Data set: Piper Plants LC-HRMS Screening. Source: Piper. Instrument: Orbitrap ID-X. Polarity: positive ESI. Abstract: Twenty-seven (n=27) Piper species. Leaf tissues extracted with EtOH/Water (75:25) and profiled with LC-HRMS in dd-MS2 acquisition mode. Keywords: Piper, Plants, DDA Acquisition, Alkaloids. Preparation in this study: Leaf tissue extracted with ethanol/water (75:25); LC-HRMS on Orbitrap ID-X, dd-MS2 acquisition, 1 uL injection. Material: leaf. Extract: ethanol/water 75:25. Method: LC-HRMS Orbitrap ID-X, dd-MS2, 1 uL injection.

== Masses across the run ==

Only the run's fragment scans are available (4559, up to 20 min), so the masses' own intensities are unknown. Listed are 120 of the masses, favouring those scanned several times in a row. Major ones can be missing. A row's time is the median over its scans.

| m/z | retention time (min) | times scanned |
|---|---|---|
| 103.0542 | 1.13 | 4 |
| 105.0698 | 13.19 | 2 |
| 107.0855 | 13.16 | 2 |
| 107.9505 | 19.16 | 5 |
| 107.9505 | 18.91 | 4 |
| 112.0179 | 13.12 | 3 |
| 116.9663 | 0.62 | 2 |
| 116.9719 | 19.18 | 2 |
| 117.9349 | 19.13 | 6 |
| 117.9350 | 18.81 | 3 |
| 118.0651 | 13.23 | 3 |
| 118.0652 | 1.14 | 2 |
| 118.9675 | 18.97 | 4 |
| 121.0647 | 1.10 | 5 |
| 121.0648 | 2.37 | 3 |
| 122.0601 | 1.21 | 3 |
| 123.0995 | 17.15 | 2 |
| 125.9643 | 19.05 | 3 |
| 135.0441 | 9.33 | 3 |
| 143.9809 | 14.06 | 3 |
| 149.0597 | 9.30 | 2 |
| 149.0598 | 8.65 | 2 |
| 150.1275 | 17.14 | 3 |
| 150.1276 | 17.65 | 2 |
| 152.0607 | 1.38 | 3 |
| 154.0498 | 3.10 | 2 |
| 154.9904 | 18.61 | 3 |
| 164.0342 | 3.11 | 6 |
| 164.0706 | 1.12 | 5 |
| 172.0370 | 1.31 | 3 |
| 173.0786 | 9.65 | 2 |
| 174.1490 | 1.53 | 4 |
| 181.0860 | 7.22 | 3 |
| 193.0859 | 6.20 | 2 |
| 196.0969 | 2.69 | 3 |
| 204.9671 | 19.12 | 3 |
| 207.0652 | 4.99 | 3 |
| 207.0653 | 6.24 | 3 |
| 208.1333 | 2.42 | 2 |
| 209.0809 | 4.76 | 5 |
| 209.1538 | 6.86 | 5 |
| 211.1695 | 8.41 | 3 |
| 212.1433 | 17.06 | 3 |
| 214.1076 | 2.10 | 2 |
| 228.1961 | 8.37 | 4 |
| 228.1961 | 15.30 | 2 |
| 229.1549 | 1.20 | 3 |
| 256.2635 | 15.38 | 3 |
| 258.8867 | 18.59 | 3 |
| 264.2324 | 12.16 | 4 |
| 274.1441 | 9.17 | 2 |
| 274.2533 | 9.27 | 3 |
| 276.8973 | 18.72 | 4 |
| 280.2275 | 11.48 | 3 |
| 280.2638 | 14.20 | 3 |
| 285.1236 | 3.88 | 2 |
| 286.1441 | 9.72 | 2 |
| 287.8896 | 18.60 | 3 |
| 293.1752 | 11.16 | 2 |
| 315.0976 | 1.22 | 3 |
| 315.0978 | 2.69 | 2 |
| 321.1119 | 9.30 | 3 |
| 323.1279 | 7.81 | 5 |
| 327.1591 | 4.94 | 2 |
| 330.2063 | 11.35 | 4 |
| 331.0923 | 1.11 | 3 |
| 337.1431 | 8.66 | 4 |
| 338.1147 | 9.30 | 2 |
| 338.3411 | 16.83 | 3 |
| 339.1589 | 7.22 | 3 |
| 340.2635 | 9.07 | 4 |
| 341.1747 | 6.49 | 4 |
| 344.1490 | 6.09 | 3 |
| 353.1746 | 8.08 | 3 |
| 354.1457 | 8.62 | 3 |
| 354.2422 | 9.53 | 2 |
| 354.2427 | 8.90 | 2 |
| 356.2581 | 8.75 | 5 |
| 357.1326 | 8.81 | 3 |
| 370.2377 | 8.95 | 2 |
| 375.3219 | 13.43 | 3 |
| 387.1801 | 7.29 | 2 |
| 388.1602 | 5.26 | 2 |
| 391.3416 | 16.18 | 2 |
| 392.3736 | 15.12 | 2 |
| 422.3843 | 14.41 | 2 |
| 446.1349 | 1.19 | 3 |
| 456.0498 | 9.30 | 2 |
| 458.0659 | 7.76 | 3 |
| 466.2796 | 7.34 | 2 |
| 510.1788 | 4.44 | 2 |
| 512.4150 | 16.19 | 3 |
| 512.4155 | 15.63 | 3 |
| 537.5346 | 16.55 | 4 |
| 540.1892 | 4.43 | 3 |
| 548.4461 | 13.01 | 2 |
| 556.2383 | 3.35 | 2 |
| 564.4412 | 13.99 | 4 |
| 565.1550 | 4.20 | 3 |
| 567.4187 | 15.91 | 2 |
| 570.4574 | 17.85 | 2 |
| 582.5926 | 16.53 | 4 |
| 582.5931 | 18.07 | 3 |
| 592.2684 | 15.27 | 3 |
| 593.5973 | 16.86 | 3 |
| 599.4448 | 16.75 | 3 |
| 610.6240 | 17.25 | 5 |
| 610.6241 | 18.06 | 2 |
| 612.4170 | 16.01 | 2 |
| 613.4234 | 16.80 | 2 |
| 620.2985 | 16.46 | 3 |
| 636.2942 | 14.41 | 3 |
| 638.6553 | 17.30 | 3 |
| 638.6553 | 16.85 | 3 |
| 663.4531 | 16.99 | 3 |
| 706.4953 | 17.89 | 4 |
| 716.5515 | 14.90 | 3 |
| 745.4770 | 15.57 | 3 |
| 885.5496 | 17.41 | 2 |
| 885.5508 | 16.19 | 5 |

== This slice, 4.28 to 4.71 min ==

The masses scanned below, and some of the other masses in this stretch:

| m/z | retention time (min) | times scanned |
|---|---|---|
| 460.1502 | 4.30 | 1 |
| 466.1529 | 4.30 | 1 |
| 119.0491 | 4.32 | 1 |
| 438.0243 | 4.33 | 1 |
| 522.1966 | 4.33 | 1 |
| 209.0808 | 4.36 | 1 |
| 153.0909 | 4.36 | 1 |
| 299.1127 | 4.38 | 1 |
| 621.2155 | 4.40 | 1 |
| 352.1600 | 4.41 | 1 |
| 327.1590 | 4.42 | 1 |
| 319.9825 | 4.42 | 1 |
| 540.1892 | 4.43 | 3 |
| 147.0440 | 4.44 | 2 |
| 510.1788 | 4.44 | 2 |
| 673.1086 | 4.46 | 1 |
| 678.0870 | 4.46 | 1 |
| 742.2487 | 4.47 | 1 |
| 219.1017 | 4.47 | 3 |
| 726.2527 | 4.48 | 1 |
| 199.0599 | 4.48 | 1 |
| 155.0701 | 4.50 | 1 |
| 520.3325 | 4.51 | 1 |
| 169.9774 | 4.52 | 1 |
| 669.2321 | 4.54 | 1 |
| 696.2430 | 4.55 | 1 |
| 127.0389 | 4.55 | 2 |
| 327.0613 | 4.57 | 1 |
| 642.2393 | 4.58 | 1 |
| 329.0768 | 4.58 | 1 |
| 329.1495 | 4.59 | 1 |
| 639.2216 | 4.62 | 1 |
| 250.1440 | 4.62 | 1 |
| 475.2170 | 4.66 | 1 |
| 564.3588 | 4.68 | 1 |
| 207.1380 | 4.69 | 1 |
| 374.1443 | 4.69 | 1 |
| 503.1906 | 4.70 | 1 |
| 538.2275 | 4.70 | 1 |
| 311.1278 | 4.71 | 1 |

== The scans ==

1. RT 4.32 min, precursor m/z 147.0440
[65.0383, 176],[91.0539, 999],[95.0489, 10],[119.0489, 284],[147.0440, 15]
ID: Composition C9H7O2+; not identified further.
Peak formulas, by exact mass: m/z 147.0440 C9H7O2+ (precursor); m/z 119.0489 C8H7O+ (loss of CO); m/z 91.0539 C7H7+ (loss of C2O2); m/z 65.0383 C5H5+ (loss of C4H2O2)

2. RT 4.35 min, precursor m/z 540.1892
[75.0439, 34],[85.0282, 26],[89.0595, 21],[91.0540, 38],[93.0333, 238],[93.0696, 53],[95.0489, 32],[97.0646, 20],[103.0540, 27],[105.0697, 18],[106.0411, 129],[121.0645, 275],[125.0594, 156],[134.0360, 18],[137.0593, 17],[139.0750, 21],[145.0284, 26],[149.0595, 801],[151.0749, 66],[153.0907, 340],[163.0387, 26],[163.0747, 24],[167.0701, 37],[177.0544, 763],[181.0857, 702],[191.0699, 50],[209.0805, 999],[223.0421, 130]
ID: Low-mass fragments fit 125.0594 C7H9O2+, 121.0645 C8H9O+, 93.0696 C7H9+, 93.0333 C6H5O+. Candidate ion formulas, none certain: C25H34NO10S+, score 0.23; C19H35NNaO15+, score 0.12.

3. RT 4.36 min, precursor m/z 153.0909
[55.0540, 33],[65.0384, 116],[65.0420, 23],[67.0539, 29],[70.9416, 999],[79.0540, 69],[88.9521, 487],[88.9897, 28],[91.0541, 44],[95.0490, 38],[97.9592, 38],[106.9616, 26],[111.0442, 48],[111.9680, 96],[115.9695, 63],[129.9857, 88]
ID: Composition C9H13O2+; not identified further. Some main peaks are unassigned, so the spectrum may be mixed.

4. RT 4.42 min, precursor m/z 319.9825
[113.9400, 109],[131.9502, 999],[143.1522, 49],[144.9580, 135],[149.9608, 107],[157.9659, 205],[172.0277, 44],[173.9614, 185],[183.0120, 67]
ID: Reads as inorganic or metal-containing ion.

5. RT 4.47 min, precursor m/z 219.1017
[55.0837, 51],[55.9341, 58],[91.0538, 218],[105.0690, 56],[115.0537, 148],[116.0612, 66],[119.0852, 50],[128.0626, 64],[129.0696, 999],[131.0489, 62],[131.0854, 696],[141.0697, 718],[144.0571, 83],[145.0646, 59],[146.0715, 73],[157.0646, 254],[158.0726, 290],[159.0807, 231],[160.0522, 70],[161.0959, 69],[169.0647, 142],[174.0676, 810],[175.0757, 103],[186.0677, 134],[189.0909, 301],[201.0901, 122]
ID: Composition C13H15O3+; not identified further.
Peak formulas, by exact mass: m/z 201.0901 C13H13O2+ (loss of H2O); m/z 189.0909 C12H13O2+ (loss of CH2O); m/z 186.0677 C12H10O2+•; m/z 175.0757 C11H11O2+ (loss of C2H4O); m/z 174.0676 C11H10O2+•; m/z 169.0647 C12H9O+; m/z 161.0959 C11H13O+ (loss of C2H2O2); m/z 159.0807 C11H11O+ (loss of C2H4O2); m/z 158.0726 C11H10O+•; m/z 157.0646 C11H9O+ (loss of C2H6O2); m/z 145.0646 C10H9O+ (loss of C3H6O2); m/z 141.0697 C11H9+ (loss of C2H6O3); m/z 131.0854 C10H11+ (loss of C3H4O3); m/z 131.0489 C9H7O+ (loss of C4H8O2); m/z 129.0696 C10H9+ (loss of C3H6O3); m/z 119.0852 C9H11+ (loss of C4H4O3); m/z 115.0537 C9H7+ (loss of C4H8O3); m/z 105.0690 C8H9+ (loss of C5H6O3); m/z 91.0538 C7H7+ (loss of C6H8O3)

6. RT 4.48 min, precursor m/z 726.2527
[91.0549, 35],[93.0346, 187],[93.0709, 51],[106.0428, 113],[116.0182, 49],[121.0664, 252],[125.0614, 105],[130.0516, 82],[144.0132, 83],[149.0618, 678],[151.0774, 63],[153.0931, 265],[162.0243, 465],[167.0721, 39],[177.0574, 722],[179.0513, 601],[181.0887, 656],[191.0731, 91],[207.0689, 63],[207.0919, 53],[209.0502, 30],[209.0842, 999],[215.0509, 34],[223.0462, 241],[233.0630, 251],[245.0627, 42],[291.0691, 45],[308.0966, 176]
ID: Ion formula probably C32H44N3O14S+.
Structure candidates for C32H43N3O14S [M+H]+, most likely first: COc1cc(C(SCC(NC(=O)CCC(N)C(=O)O)C(=O)NCC(=O)O)C(CO)Oc2c(OC)cc(C=CCO)cc2OC)cc(OC)c1O (in silico): 12%; other: 88%
Peak formulas, by exact mass: m/z 308.0966 C11H18NO9+; m/z 245.0627 C14H13O2S+; m/z 233.0630 C13H13O2S+; m/z 223.0462 C10H9NO5+•; m/z 209.0842 C8H17O4S+; m/z 207.0689 C8H15O4S+; m/z 191.0731 C8H15O3S+; m/z 181.0887 C7H17O3S+; m/z 179.0513 C10H11OS+; m/z 177.0574 C7H13O3S+; m/z 162.0243 C8H6N2S+•

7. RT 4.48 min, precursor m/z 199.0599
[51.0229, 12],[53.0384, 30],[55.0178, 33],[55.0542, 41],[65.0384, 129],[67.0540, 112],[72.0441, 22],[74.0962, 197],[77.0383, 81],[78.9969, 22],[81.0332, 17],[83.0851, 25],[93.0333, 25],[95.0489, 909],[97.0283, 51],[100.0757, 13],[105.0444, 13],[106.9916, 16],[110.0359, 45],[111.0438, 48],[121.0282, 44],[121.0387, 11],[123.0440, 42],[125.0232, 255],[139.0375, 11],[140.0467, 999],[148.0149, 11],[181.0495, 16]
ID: Tentatively Syringic acid, COc1cc(C(=O)O)cc(OC)c1O (C9H10O5, [M+H]+).
Structure candidates for C9H10O5 [M+H]+, most likely first: Syringic acid, COc1cc(C(=O)O)cc(OC)c1O: 52%; 3-Hydroxy-4,5-dimethoxybenzoic acid, COc1cc(C(=O)O)cc(O)c1OC: 5%; other: 43%
Peak formulas, by exact mass: m/z 140.0467 C7H8O3+•; m/z 125.0232 C6H5O3+ (loss of C3H6O2); m/z 123.0440 C7H7O2+ (loss of C2H4O3); m/z 121.0282 C7H5O2+ (loss of C2H6O3); m/z 111.0438 C6H7O2+ (loss of C3H4O3); m/z 97.0283 C5H5O2+ (loss of C4H6O3); m/z 95.0489 C6H7O+ (loss of C3H4O4); m/z 77.0383 C6H5+ (loss of C3H6O5); m/z 67.0540 C5H7+ (loss of C4H4O5); m/z 65.0384 C5H5+ (loss of C4H6O5); m/z 55.0542 C4H7+ (loss of C5H4O5)

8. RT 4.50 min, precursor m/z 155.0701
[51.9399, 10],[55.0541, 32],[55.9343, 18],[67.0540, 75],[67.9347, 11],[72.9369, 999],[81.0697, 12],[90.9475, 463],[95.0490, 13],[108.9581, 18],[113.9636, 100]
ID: Composition C8H11O3+; not identified further. Some main peaks are unassigned, so the spectrum may be mixed.

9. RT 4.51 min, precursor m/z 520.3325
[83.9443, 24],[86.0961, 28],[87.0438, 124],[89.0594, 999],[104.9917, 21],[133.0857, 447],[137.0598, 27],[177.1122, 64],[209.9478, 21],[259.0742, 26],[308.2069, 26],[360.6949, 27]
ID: C22H46O12, seen as [M+NH4]+; assigned to undecaethylene glycol, OCCOCCOCCOCCOCCOCCOCCOCCOCCOCCOCCO.
Structure candidates for C22H46O12 [M+NH4]+, most likely first: undecaethylene glycol, OCCOCCOCCOCCOCCOCCOCCOCCOCCOCCOCCO: 95%; other: 5%
Peak formulas, by exact mass: m/z 177.1122 C8H17O4+ from *CCOCCOCCOCCO; m/z 133.0857 C6H13O3+ from *CCOCCOCCO; m/z 89.0594 C4H9O2+ from *CCOCCO; m/z 87.0438 C4H7O2+

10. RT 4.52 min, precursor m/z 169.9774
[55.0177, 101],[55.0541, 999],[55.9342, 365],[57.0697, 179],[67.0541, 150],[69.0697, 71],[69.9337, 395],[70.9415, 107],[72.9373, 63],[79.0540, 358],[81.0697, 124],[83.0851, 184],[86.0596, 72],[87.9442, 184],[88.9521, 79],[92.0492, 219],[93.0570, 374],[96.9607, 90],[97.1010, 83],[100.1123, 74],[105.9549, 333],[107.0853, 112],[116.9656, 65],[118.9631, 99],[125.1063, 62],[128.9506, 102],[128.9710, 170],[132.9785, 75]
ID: Unassigned.

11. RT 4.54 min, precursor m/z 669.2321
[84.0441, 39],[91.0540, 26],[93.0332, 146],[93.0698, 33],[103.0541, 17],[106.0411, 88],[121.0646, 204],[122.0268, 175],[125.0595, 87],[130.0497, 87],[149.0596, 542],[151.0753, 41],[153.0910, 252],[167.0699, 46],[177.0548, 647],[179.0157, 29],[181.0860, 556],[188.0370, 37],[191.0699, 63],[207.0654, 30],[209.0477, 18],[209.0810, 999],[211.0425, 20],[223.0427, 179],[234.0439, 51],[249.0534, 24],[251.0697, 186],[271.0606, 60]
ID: Low-mass fragments fit 153.0910 C9H13O2+, 130.0497 C5H8NO3+, 125.0595 C7H9O2+, 121.0646 C8H9O+, 93.0332 C6H5O+.

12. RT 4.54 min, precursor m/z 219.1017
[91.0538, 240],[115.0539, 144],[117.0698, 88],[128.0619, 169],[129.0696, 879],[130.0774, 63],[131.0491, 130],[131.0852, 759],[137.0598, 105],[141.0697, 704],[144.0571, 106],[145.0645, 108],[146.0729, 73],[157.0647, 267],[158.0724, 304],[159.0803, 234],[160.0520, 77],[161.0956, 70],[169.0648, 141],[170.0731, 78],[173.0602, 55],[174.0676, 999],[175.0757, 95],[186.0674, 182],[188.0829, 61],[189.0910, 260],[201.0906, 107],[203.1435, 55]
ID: Composition C13H15O3+; not identified further.
Peak formulas, by exact mass: m/z 201.0906 C13H13O2+ (loss of H2O); m/z 189.0910 C12H13O2+ (loss of CH2O); m/z 186.0674 C12H10O2+•; m/z 175.0757 C11H11O2+ (loss of C2H4O); m/z 174.0676 C11H10O2+•; m/z 173.0602 C11H9O2+ (loss of C2H6O); m/z 169.0648 C12H9O+; m/z 161.0956 C11H13O+ (loss of C2H2O2); m/z 159.0803 C11H11O+ (loss of C2H4O2); m/z 158.0724 C11H10O+•; m/z 157.0647 C11H9O+ (loss of C2H6O2); m/z 145.0645 C10H9O+ (loss of C3H6O2); m/z 144.0571 C10H8O+•; m/z 141.0697 C11H9+ (loss of C2H6O3); m/z 137.0598 C8H9O2+ (loss of C5H6O); m/z 131.0852 C10H11+ (loss of C3H4O3); m/z 131.0491 C9H7O+ (loss of C4H8O2); m/z 129.0696 C10H9+ (loss of C3H6O3); m/z 128.0619 C10H8+•; m/z 117.0698 C9H9+ (loss of C4H6O3); m/z 115.0539 C9H7+ (loss of C4H8O3); m/z 91.0538 C7H7+ (loss of C6H8O3)

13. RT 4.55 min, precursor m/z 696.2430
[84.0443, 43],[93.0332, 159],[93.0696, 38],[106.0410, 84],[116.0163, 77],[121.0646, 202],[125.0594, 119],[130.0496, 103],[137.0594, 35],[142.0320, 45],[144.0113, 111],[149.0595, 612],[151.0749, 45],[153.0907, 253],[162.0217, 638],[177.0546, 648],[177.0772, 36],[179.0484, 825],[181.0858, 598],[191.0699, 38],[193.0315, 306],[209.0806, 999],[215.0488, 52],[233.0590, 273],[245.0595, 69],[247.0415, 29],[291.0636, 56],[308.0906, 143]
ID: Composition C31H42N3O13S+; not identified further. Likely class: Carboxylic acids and derivatives.
Peak formulas, by exact mass: m/z 209.0806 C11H13O4+; m/z 193.0315 C10H9O2S+; m/z 181.0858 C10H13O3+; m/z 177.0546 C10H9O3+; m/z 162.0217 C5H8NO3S+; m/z 153.0907 C9H13O2+; m/z 151.0749 C9H11O2+; m/z 149.0595 C9H9O2+; m/z 144.0113 C5H6NO2S+; m/z 142.0320 C6H8NOS+; m/z 130.0496 C5H8NO3+; m/z 125.0594 C7H9O2+; m/z 121.0646 C8H9O+; m/z 116.0163 C4H6NOS+; m/z 93.0332 C6H5O+; m/z 84.0443 C4H6NO+

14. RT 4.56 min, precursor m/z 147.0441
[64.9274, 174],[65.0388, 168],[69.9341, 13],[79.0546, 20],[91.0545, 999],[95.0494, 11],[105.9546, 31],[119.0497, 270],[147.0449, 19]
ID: Composition C9H7O2+; not identified further.
Peak formulas, by exact mass: m/z 147.0449 C9H7O2+ (precursor); m/z 119.0497 C8H7O+ (loss of CO); m/z 91.0545 C7H7+ (loss of C2O2); m/z 65.0388 C5H5+ (loss of C4H2O2)

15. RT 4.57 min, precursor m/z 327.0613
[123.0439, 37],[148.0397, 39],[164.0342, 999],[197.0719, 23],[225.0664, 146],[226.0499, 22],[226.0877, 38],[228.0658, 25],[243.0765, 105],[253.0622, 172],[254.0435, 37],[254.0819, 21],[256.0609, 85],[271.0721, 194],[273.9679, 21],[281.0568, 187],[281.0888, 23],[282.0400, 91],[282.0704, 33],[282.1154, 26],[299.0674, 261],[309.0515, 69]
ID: Composition C16H11N2O6+; not identified further.
Peak formulas, by exact mass: m/z 282.0400 C15H8NO5+ (loss of CH3NO); m/z 256.0609 C14H10NO4+ (loss of C2HNO2); m/z 243.0765 C13H11N2O3+ (loss of C3O3); m/z 225.0664 C13H9N2O2+ (loss of C3H2O4); m/z 164.0342 C8H6NO3+ (loss of C8H5NO3)

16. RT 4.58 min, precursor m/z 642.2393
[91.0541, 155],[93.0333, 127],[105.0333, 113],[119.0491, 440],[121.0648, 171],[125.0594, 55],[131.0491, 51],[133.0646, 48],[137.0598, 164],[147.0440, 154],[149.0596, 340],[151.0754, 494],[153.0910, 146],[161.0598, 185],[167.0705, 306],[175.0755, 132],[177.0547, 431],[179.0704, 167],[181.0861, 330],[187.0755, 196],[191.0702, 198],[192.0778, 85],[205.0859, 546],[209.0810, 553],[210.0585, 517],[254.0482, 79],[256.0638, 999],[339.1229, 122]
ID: Low-mass fragments fit 167.0705 C9H11O3+, 153.0910 C9H13O2+, 151.0754 C9H11O2+, 137.0598 C8H9O2+, 125.0594 C7H9O2+, 121.0648 C8H9O+, 93.0333 C6H5O+, 91.0541 C7H7+. Often a marker: 91.0541 (benzyl or tropylium); isomers are possible.

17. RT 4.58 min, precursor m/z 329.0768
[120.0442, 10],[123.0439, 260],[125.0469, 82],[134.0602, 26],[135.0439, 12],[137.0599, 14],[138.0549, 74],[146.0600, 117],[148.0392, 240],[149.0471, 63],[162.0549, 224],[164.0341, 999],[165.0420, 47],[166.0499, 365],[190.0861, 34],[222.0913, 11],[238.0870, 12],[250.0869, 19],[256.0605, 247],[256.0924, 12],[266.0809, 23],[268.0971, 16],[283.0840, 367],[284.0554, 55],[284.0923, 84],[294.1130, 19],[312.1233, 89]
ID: Ion formula probably C16H13N2O6+.
Structure candidates for C16H12N2O6 [M+H]+, most likely first: O=C1c2c(ccc(O)c2O)CN1N1Cc2ccc(O)c(O)c2C1=O: 13%; Oc1cc2[nH]cc(OOc3c[nH]c4cc(O)c(O)cc34)c2cc1O (in silico): 4%; other: 83%
Peak formulas, by exact mass: m/z 284.0554 C15H10NO5+ (loss of CH3NO); m/z 256.0605 C14H10NO4+ (loss of C2H3NO2); m/z 166.0499 C8H8NO3+ (loss of C8H5NO3); m/z 164.0341 C8H6NO3+ (loss of C8H7NO3); m/z 162.0549 C9H8NO2+ (loss of C7H5NO4); m/z 148.0392 C8H6NO2+ (loss of C8H7NO4); m/z 146.0600 C9H8NO+ (loss of C7H5NO5); m/z 138.0549 C7H8NO2+ (loss of C9H5NO4); m/z 123.0439 C7H7O2+

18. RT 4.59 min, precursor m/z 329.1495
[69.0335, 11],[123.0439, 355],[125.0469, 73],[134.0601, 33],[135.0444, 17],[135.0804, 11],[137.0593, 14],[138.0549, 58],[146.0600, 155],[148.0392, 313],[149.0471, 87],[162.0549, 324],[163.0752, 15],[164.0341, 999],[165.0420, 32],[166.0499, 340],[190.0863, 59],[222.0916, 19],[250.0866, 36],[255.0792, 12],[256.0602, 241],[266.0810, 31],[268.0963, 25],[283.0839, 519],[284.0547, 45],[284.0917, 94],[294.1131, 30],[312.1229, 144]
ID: Composition C18H21N2O4+; not identified further.
Peak formulas, by exact mass: m/z 312.1229 C18H18NO4+ (loss of NH3); m/z 284.0917 C16H14NO4+ (loss of C2H7N); m/z 283.0839 C16H13NO4+•; m/z 256.0602 C14H10NO4+ (loss of C4H11N); m/z 190.0863 C11H12NO2+ (loss of C7H9NO2); m/z 166.0499 C8H8NO3+ (loss of C10H13NO); m/z 164.0341 C8H6NO3+ (loss of C10H15NO); m/z 162.0549 C9H8NO2+ (loss of C9H13NO2); m/z 148.0392 C8H6NO2+ (loss of C10H15NO2); m/z 146.0600 C9H8NO+ (loss of C9H13NO3); m/z 138.0549 C7H8NO2+ (loss of C11H13NO2); m/z 123.0439 C7H7O2+

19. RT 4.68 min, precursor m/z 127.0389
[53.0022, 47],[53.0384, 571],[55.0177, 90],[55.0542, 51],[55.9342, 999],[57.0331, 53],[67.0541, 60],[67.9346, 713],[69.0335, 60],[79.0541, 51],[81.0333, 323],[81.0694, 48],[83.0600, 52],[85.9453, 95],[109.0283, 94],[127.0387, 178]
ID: Composition C6H7O3+; not identified further. Possibly formed in the source. Some main peaks are unassigned, so the spectrum may be mixed.

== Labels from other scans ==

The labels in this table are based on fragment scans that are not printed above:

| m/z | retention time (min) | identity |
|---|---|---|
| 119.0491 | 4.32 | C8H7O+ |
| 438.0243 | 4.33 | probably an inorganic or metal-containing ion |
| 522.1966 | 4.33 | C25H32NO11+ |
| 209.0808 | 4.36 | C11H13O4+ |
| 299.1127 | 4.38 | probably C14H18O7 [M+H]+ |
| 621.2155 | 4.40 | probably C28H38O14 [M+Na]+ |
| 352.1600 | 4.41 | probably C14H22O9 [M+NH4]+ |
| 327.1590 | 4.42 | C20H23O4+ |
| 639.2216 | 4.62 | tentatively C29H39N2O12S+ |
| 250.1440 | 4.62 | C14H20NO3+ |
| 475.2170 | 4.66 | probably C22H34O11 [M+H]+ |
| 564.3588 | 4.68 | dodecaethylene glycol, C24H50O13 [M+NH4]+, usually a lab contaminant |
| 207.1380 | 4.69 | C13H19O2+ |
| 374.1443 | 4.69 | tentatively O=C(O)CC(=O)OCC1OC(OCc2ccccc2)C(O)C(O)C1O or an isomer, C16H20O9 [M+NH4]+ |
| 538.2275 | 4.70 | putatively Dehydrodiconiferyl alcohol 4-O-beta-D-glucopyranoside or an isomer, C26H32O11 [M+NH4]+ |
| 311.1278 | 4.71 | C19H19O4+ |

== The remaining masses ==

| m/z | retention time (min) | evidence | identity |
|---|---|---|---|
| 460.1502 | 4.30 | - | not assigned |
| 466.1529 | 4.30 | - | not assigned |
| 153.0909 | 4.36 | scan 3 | probably C9H13O2+ (the spectrum may be mixed) |
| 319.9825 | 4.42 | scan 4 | probably an inorganic or metal-containing ion |
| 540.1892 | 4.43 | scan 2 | not assigned |
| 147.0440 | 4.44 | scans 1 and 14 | C9H7O2+ |
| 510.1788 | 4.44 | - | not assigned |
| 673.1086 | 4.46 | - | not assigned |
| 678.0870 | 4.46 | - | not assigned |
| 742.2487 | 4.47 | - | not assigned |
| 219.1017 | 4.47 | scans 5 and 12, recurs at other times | C13H15O3+ (perhaps background, or a peak's tail) |
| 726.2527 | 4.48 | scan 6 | tentatively C32H44N3O14S+ |
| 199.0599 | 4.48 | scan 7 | tentatively Syringic acid, C9H10O5 [M+H]+ |
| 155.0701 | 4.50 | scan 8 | probably C8H11O3+ (the spectrum may be mixed) |
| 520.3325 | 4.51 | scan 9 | undecaethylene glycol, C22H46O12 [M+NH4]+, usually a lab contaminant |
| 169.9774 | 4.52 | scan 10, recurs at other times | not assigned (perhaps background, or a peak's tail) |
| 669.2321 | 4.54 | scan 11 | not assigned |
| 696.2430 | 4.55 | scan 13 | C31H42N3O13S+ |
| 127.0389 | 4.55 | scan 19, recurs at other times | probably C6H7O3+ (the spectrum may be mixed) (perhaps background, or a peak's tail) |
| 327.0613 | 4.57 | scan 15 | C16H11N2O6+ |
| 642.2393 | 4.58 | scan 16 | not assigned |
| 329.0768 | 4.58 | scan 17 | tentatively C16H13N2O6+ |
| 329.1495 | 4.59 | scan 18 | C18H21N2O4+ |
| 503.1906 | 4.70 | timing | probably [M+H-H2O]+ of the molecule that gives 538.2275 (C26H32O11) |

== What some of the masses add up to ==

- At 4.70 min, 2 masses probably come from one molecule, putatively Dehydrodiconiferyl alcohol 4-O-beta-D-glucopyranoside or an isomer (C26H32O11): 538.2275 [M+NH4]+ and 503.1906 [M+H-H2O]+.